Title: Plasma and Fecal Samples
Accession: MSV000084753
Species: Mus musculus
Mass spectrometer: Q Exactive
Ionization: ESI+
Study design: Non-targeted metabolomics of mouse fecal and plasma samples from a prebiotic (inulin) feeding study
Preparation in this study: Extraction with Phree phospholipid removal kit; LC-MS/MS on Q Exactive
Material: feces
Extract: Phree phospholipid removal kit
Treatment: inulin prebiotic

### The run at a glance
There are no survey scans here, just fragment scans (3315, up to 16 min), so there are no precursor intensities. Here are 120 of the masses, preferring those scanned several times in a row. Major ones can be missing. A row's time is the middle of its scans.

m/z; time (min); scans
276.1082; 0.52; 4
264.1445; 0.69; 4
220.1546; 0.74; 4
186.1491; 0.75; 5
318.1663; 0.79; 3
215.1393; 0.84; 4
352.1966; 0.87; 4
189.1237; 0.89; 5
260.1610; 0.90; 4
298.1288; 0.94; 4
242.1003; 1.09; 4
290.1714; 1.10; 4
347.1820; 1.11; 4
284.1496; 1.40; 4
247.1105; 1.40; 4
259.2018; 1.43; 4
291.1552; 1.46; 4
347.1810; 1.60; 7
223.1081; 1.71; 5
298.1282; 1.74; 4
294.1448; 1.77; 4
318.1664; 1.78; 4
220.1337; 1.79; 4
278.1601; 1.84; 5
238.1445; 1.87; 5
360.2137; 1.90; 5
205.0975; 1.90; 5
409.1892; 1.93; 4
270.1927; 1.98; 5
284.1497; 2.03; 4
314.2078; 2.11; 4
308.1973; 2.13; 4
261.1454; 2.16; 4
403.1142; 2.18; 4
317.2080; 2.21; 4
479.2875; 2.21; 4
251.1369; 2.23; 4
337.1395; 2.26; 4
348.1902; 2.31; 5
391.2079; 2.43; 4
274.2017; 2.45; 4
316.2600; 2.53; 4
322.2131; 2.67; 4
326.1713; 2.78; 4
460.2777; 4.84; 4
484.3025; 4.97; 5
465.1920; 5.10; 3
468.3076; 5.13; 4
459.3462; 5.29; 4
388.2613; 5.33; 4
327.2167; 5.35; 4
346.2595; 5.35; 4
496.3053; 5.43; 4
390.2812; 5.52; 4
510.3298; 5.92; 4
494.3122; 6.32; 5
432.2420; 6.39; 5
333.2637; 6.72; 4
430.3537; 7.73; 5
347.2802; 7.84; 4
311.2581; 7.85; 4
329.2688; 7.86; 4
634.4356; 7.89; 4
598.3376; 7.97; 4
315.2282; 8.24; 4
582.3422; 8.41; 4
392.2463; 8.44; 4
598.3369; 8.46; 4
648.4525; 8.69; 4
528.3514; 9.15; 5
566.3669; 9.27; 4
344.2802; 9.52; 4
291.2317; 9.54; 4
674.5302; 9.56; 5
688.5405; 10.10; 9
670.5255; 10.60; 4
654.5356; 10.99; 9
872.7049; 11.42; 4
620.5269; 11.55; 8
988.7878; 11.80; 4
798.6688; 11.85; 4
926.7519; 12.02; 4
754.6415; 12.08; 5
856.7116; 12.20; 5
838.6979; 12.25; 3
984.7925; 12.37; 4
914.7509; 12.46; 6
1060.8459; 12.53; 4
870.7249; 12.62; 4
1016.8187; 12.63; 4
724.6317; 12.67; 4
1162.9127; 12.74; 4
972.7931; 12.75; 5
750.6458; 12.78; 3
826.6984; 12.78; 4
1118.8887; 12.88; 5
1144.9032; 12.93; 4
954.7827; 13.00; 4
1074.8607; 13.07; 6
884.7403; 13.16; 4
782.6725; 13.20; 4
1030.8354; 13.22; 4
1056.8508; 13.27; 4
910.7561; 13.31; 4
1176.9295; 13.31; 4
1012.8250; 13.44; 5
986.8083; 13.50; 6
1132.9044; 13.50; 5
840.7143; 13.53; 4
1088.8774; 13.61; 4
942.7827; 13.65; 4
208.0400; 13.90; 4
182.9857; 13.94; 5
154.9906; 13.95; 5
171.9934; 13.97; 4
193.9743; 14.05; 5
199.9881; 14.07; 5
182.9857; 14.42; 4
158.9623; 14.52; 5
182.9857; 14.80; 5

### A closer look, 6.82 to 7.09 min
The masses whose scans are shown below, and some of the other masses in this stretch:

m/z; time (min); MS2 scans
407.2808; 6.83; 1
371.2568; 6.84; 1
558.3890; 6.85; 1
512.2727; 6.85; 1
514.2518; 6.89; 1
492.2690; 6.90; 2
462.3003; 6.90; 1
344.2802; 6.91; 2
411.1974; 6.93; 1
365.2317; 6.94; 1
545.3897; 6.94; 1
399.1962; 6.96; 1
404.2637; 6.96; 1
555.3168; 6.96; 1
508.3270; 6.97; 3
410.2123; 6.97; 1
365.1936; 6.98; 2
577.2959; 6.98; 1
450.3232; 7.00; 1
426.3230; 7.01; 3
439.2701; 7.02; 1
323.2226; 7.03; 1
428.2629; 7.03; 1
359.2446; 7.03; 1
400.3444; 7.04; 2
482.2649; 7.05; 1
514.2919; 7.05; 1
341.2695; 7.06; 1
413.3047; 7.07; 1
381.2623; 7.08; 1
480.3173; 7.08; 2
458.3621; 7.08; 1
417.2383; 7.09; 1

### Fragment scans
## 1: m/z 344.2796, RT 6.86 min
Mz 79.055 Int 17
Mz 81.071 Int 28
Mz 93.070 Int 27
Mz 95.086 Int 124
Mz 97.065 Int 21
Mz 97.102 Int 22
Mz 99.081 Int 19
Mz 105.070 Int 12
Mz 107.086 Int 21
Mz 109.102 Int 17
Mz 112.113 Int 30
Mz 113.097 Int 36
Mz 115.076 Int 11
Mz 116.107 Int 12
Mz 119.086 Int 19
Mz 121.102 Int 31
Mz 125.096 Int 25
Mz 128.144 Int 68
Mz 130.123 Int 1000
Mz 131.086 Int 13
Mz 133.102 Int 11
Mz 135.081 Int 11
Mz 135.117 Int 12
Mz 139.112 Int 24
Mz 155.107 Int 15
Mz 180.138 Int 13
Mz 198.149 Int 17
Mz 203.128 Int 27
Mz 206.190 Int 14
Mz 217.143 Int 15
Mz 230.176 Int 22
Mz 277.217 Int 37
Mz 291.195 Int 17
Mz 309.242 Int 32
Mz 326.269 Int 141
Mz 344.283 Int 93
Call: Composition C19H38NO4+; not identified further. Estimated probability 0.95.
Fragment ions: m/z 95.086 C7H11+ | m/z 128.144 C8H18N+ | m/z 130.123 C7H16NO+ | m/z 326.269 C19H36NO3+ | m/z 344.283 precursor

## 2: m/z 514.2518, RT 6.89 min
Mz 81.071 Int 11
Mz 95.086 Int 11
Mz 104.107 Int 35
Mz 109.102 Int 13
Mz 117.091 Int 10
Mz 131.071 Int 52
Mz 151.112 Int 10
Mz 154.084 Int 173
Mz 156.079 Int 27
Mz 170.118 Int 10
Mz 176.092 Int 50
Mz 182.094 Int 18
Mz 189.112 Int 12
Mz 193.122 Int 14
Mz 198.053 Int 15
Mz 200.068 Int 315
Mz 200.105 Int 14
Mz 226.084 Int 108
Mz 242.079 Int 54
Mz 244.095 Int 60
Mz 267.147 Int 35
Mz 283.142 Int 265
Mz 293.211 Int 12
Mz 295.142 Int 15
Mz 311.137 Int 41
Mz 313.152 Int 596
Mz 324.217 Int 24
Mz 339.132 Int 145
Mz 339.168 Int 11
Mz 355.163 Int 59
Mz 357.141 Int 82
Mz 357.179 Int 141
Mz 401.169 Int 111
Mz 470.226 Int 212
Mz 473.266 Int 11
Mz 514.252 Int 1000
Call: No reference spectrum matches. No confident formula. Small ions: 131.071 C6H11O3+, 104.107 C5H14NO+.

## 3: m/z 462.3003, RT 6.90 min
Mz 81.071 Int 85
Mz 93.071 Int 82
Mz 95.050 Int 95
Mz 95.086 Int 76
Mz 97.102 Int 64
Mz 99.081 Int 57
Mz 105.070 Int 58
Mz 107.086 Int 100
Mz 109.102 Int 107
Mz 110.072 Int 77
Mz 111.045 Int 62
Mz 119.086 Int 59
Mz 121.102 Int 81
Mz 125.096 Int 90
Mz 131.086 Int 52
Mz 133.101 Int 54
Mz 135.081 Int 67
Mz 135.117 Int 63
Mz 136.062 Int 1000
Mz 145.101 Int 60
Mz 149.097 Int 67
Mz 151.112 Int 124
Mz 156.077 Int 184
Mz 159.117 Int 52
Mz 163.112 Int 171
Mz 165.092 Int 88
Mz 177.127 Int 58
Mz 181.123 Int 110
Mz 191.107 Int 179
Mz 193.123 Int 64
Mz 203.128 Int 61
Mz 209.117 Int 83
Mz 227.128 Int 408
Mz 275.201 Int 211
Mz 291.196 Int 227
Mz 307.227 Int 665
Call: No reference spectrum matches. No confident formula. Small ions: 163.112 C11H15O+, 159.117 C12H15+, 156.077 C6H10N3O2+, 151.112 C10H15O+, 149.097 C10H13O+, 145.101 C11H13+, 136.062 C5H6N5+, 135.117 C10H15+, 135.081 C9H11O+, 133.101 C10H13+, 131.086 C10H11+, 125.096 C8H13O+, 121.102 C9H13+, 119.086 C9H11+, 111.045 C6H7O2+, 110.072 C5H8N3+, 109.102 C8H13+, 107.086 C8H11+, 105.070 C8H9+, 99.081 C6H11O+, 97.102 C7H13+, 95.086 C7H11+, 95.050 C6H7O+, 93.071 C7H9+, 81.071 C6H9+. Commonly read as 136.062 (protonated adenine), though other structures fit.

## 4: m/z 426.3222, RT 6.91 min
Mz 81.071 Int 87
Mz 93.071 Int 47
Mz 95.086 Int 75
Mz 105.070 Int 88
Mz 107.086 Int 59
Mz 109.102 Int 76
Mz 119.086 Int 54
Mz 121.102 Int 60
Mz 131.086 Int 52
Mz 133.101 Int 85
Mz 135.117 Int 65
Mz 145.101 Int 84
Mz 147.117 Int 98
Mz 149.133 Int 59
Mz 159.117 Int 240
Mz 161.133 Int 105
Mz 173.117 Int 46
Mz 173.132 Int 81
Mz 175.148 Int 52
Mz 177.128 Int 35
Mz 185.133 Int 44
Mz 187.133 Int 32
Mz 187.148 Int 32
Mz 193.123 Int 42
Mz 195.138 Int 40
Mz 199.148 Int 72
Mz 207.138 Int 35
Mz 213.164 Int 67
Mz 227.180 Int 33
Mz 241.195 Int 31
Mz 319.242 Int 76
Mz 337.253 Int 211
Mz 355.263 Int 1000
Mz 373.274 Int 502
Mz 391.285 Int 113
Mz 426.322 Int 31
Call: Muricholic acid, CC(CCC(=O)O)C1CCC2C3C(O)C(O)C4CC(O)CCC4(C)C3CCC12C or a close isomer (C24H40O5, [M+NH4]+). Estimated probability 0.95. Class: Steroids and steroid derivatives.
Ranked candidates for C24H40O5 [M+NH4]+: Muricholic acid, CC(CCC(=O)O)C1CCC2C3C(O)C(O)C4CC(O)CCC4(C)C3CCC12C 48% | CC(CCC(=O)O)C1CCC2C3C(O)CC4CC(O)CCC4(C)C3C(O)CC12C 5% | something else 47%
Fragment ions: m/z 81.071 C6H9+ | m/z 93.071 C7H9+ | m/z 95.086 C7H11+ | m/z 105.070 C8H9+ | m/z 107.086 C8H11+ | m/z 109.102 C8H13+ | m/z 119.086 C9H11+ | m/z 121.102 C9H13+ | m/z 131.086 C10H11+ | m/z 133.101 C10H13+ | m/z 135.117 C10H15+ | m/z 145.101 C11H13+ | m/z 147.117 C11H15+ | m/z 149.133 C11H17+ | m/z 159.117 C12H15+ | m/z 161.133 C12H17+ | m/z 173.117 C9H17O3+ | m/z 173.132 C13H17+ | m/z 175.148 C13H19+ | m/z 185.133 C14H17+ | m/z 193.123 C12H17O2+ | m/z 199.148 C15H19+ | m/z 213.164 C16H21+ | m/z 337.253 C24H33O+ | m/z 355.263 C24H35O2+ | m/z 373.274 C24H37O3+ | m/z 391.285 C24H39O4+ | m/z 426.322 precursor

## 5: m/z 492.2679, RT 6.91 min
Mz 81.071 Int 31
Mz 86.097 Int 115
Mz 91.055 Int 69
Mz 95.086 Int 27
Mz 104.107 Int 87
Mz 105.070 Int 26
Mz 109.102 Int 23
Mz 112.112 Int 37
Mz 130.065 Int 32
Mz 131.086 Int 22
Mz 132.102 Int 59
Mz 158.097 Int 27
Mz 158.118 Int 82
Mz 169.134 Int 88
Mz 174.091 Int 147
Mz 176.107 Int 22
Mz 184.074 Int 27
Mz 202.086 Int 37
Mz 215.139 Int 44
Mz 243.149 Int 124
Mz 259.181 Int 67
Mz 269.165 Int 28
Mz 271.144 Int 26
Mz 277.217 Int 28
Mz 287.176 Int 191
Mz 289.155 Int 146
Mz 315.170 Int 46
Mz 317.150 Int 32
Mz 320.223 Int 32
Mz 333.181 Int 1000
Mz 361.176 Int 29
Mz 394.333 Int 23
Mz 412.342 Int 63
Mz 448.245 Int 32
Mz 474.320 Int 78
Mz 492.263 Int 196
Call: Ion formula probably C25H38N3O7+. Estimated probability 0.52.
Fragment ions: m/z 86.097 C5H12N+ | m/z 91.055 C7H7+ | m/z 104.107 C5H14NO+ | m/z 132.102 C6H14NO2+ | m/z 158.118 C8H16NO2+ | m/z 169.134 C9H17N2O+ | m/z 174.091 C11H12NO+ | m/z 215.139 C10H19N2O3+ | m/z 243.149 C15H19N2O+ | m/z 259.181 C16H23N2O+ | m/z 287.176 C17H23N2O2+ | m/z 289.155 C16H21N2O3+ | m/z 315.170 C18H23N2O3+ | m/z 333.181 C18H25N2O4+

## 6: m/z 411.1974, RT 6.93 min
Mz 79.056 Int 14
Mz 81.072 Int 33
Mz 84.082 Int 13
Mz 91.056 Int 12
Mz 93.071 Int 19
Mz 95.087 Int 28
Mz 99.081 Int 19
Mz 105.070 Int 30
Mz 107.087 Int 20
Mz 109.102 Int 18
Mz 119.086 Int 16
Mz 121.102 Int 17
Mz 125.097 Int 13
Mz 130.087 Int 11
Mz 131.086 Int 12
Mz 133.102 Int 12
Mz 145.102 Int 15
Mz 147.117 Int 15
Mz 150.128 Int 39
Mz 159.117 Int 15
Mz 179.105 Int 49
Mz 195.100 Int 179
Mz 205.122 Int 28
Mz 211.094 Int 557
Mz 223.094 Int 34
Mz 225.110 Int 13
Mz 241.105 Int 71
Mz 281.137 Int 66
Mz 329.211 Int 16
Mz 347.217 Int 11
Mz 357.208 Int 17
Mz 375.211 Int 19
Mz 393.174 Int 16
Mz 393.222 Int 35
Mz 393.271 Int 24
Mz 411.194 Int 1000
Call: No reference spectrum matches. No confident formula. Small ions: 150.128 C10H16N+, 105.070 C8H9+.

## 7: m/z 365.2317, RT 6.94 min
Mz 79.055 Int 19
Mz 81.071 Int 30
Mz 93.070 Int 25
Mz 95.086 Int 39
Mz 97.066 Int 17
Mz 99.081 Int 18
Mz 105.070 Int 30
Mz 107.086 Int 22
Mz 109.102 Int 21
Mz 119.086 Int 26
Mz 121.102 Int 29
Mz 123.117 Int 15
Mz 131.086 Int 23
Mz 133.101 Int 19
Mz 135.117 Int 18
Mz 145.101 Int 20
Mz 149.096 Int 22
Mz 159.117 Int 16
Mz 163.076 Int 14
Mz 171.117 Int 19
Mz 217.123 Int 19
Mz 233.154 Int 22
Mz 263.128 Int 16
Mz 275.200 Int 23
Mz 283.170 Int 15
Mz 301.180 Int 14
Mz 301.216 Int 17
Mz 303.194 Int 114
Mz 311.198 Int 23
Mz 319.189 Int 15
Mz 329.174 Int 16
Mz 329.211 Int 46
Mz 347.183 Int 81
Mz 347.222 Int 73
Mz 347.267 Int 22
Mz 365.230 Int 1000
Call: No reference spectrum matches. No confident formula. Mass differences fit H2O to 347.222, 2 H2O to 329.211, CH2O2 + H2O to 301.216. Small ions: 171.117 C13H15+, 159.117 C12H15+, 145.101 C11H13+, 135.117 C10H15+, 133.101 C10H13+, 131.086 C10H11+, 123.117 C9H15+, 121.102 C9H13+, 119.086 C9H11+, 109.102 C8H13+, 107.086 C8H11+, 105.070 C8H9+, 99.081 C6H11O+, 97.066 C6H9O+, 95.086 C7H11+, 93.070 C7H9+, 81.071 C6H9+, 79.055 C6H7+.

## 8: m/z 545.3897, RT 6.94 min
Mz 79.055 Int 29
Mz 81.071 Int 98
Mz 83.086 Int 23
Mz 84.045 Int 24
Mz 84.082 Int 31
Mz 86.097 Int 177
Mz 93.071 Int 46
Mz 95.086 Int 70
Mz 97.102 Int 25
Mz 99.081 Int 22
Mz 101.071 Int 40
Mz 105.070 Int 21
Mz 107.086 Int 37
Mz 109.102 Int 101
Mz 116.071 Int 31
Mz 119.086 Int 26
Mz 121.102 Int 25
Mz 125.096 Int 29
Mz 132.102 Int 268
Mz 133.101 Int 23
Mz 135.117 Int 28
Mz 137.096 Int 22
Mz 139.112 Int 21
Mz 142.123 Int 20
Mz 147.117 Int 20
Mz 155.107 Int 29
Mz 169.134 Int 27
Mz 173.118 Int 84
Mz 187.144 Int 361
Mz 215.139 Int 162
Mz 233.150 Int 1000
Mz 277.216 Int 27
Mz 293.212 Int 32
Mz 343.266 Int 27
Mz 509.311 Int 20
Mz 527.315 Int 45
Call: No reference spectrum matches. Candidate ion formulas, none certain: C27H53N4O7+ 0.14. Small ions: 173.118 C9H17O3+, 132.102 C6H14NO2+, 109.102 C8H13+, 95.086 C7H11+, 86.097 C5H12N+, 81.071 C6H9+. Commonly read as 86.097 (leucine or isoleucine immonium), though other structures fit.

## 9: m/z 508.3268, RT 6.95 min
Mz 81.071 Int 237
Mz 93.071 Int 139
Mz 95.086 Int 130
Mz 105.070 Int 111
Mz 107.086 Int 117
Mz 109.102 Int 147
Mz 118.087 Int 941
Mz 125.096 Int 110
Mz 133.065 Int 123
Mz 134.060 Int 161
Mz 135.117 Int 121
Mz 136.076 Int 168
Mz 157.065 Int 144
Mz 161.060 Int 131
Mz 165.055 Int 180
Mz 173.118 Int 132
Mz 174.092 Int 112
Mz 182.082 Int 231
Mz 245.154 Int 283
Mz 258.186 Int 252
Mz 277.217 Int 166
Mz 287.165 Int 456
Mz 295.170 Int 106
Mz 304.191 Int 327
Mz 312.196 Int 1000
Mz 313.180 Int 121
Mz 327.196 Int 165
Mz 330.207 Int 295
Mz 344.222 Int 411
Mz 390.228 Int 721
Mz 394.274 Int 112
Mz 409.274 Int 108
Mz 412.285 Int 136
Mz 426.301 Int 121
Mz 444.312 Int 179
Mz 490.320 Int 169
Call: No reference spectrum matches. No confident formula. Mass differences fit CH2O2 + H2O to 444.312. Small ions: 173.118 C9H17O3+, 136.076 C8H10NO+, 135.117 C10H15+, 125.096 C8H13O+, 118.087 C5H12NO2+, 109.102 C8H13+, 107.086 C8H11+, 105.070 C8H9+, 95.086 C7H11+, 93.071 C7H9+, 81.071 C6H9+. Commonly read as 136.076 (tyrosine immonium), though other structures fit.

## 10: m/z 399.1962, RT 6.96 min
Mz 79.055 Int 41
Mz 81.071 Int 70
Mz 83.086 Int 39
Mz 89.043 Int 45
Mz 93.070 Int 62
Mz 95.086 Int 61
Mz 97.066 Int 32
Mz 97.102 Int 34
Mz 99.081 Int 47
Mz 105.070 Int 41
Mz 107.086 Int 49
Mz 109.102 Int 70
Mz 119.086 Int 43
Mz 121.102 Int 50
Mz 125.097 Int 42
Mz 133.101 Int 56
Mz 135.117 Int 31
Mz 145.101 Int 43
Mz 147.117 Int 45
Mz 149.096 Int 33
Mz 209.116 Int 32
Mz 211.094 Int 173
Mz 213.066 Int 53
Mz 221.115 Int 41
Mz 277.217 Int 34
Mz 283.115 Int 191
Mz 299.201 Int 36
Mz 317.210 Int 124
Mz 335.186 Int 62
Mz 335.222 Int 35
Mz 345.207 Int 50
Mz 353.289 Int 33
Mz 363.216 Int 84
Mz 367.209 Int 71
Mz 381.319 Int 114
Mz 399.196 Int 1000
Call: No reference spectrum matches. No confident formula. Small ions: 147.117 C11H15+, 145.101 C11H13+, 135.117 C10H15+, 133.101 C10H13+, 125.097 C8H13O+, 121.102 C9H13+, 119.086 C9H11+, 109.102 C8H13+, 107.086 C8H11+, 105.070 C8H9+, 99.081 C6H11O+, 97.102 C7H13+, 97.066 C6H9O+, 95.086 C7H11+, 93.070 C7H9+, 83.086 C6H11+, 81.071 C6H9+, 79.055 C6H7+.

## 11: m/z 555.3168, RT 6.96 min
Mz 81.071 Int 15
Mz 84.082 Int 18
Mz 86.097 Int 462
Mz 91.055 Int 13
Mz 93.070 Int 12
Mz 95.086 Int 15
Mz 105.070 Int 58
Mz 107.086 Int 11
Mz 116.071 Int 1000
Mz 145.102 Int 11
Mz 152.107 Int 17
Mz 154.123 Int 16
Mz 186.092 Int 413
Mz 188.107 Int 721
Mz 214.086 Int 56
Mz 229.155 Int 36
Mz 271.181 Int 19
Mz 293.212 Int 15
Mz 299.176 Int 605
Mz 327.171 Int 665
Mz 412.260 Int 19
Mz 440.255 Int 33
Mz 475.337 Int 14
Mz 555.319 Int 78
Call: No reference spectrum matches. No confident formula. Small ions: 116.071 C5H10NO2+, 105.070 C8H9+, 86.097 C5H12N+. Commonly read as 86.097 (leucine or isoleucine immonium), though other structures fit.

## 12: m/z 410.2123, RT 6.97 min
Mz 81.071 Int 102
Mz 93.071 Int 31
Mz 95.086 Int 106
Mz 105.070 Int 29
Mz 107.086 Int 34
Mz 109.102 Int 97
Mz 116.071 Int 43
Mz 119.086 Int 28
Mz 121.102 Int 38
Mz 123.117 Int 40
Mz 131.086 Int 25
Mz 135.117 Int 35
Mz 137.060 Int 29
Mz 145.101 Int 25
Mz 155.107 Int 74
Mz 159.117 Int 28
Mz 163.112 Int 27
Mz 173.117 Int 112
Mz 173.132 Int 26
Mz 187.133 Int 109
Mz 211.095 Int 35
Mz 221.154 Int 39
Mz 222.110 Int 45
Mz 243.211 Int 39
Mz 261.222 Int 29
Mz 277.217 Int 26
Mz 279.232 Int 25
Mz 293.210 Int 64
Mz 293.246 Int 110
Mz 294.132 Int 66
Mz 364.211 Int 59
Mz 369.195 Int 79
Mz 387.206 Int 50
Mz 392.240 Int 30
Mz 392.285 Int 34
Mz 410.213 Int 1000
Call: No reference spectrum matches. Candidate ion formulas, none certain: C20H32N3O4S+ 0.13. Small ions: 159.117 C12H15+, 155.107 C9H15O2+, 145.101 C11H13+, 135.117 C10H15+, 131.086 C10H11+, 123.117 C9H15+, 121.102 C9H13+, 119.086 C9H11+, 116.071 C5H10NO2+, 109.102 C8H13+, 107.086 C8H11+, 105.070 C8H9+, 95.086 C7H11+, 93.071 C7H9+, 81.071 C6H9+.

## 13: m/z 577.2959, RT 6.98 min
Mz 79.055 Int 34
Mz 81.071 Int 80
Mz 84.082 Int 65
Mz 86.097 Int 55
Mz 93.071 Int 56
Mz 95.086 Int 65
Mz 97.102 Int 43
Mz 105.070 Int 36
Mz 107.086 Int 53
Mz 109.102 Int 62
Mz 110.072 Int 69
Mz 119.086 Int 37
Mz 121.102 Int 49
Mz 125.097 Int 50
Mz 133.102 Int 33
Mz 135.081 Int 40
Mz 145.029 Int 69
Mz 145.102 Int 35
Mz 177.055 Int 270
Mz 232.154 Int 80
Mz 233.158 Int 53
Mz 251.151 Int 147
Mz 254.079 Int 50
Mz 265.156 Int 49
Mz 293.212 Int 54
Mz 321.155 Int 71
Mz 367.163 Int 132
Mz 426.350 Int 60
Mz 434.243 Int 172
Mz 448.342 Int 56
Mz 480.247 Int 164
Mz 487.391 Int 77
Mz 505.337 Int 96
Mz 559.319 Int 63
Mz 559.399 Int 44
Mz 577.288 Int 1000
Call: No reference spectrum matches. No confident formula. Small ions: 145.102 C11H13+, 135.081 C9H11O+, 133.102 C10H13+, 125.097 C8H13O+, 121.102 C9H13+, 119.086 C9H11+, 110.072 C5H8N3+, 109.102 C8H13+, 107.086 C8H11+, 105.070 C8H9+, 97.102 C7H13+, 95.086 C7H11+, 93.071 C7H9+, 86.097 C5H12N+, 84.082 C5H10N+, 81.071 C6H9+, 79.055 C6H7+. Commonly read as 110.072 (histidine immonium), 86.097 (leucine or isoleucine immonium), 84.082 (lysine or pipecolate immonium), though other structures fit.

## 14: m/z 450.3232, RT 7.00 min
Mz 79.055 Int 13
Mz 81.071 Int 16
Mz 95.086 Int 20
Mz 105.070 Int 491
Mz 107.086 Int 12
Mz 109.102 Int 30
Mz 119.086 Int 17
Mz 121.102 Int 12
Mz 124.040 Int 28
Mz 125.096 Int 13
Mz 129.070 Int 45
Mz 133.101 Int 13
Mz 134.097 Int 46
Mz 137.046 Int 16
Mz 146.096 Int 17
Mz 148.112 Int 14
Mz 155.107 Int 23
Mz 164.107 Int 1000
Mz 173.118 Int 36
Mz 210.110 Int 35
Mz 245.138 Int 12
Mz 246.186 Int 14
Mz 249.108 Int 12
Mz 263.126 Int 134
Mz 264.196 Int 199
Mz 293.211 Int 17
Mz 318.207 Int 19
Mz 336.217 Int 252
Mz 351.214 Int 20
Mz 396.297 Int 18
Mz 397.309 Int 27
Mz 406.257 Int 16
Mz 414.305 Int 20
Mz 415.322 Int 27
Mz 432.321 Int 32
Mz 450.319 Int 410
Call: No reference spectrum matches. Candidate ion formulas, none certain: C26H44NO5+ 0.41. Small ions: 164.107 C10H14NO+, 105.070 C8H9+.

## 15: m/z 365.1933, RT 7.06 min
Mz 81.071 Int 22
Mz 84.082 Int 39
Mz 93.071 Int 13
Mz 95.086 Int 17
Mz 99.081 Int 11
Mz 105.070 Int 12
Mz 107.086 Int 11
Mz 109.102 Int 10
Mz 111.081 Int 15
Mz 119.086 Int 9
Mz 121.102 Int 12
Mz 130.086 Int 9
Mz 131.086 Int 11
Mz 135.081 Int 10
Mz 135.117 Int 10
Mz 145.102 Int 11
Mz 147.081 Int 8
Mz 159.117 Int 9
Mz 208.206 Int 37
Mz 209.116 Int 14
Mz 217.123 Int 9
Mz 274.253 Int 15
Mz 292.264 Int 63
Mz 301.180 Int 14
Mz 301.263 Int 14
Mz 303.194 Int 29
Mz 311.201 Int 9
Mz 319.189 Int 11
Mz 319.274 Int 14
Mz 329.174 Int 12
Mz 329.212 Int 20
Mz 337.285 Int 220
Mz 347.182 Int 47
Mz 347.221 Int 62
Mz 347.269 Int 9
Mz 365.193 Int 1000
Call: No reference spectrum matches. No confident formula. Small ions: 145.102 C11H13+, 131.086 C10H11+, 121.102 C9H13+, 111.081 C7H11O+, 107.086 C8H11+, 105.070 C8H9+, 95.086 C7H11+, 93.071 C7H9+, 84.082 C5H10N+, 81.071 C6H9+. Commonly read as 84.082 (lysine or pipecolate immonium), though other structures fit.

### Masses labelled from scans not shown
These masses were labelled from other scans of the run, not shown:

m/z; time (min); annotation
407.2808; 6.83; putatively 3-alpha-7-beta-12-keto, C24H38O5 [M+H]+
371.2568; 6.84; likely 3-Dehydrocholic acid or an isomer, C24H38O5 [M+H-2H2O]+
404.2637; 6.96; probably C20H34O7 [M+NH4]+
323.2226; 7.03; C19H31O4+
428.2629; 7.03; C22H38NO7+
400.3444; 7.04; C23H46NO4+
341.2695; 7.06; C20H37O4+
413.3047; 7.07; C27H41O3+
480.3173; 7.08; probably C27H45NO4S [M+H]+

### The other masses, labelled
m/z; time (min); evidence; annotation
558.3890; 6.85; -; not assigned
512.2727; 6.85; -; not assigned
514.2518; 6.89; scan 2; not assigned
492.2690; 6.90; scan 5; tentatively C25H38N3O7+
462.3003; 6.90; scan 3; not assigned
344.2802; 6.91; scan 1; C19H38NO4+
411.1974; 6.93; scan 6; not assigned
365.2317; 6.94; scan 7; not assigned
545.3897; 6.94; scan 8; not assigned
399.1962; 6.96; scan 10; not assigned
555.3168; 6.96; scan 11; not assigned
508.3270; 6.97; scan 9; not assigned
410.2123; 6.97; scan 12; not assigned
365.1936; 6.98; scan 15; not assigned
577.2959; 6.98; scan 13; not assigned
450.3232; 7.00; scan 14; not assigned
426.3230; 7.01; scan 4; Muricholic acid or an isomer, C24H40O5 [M+NH4]+
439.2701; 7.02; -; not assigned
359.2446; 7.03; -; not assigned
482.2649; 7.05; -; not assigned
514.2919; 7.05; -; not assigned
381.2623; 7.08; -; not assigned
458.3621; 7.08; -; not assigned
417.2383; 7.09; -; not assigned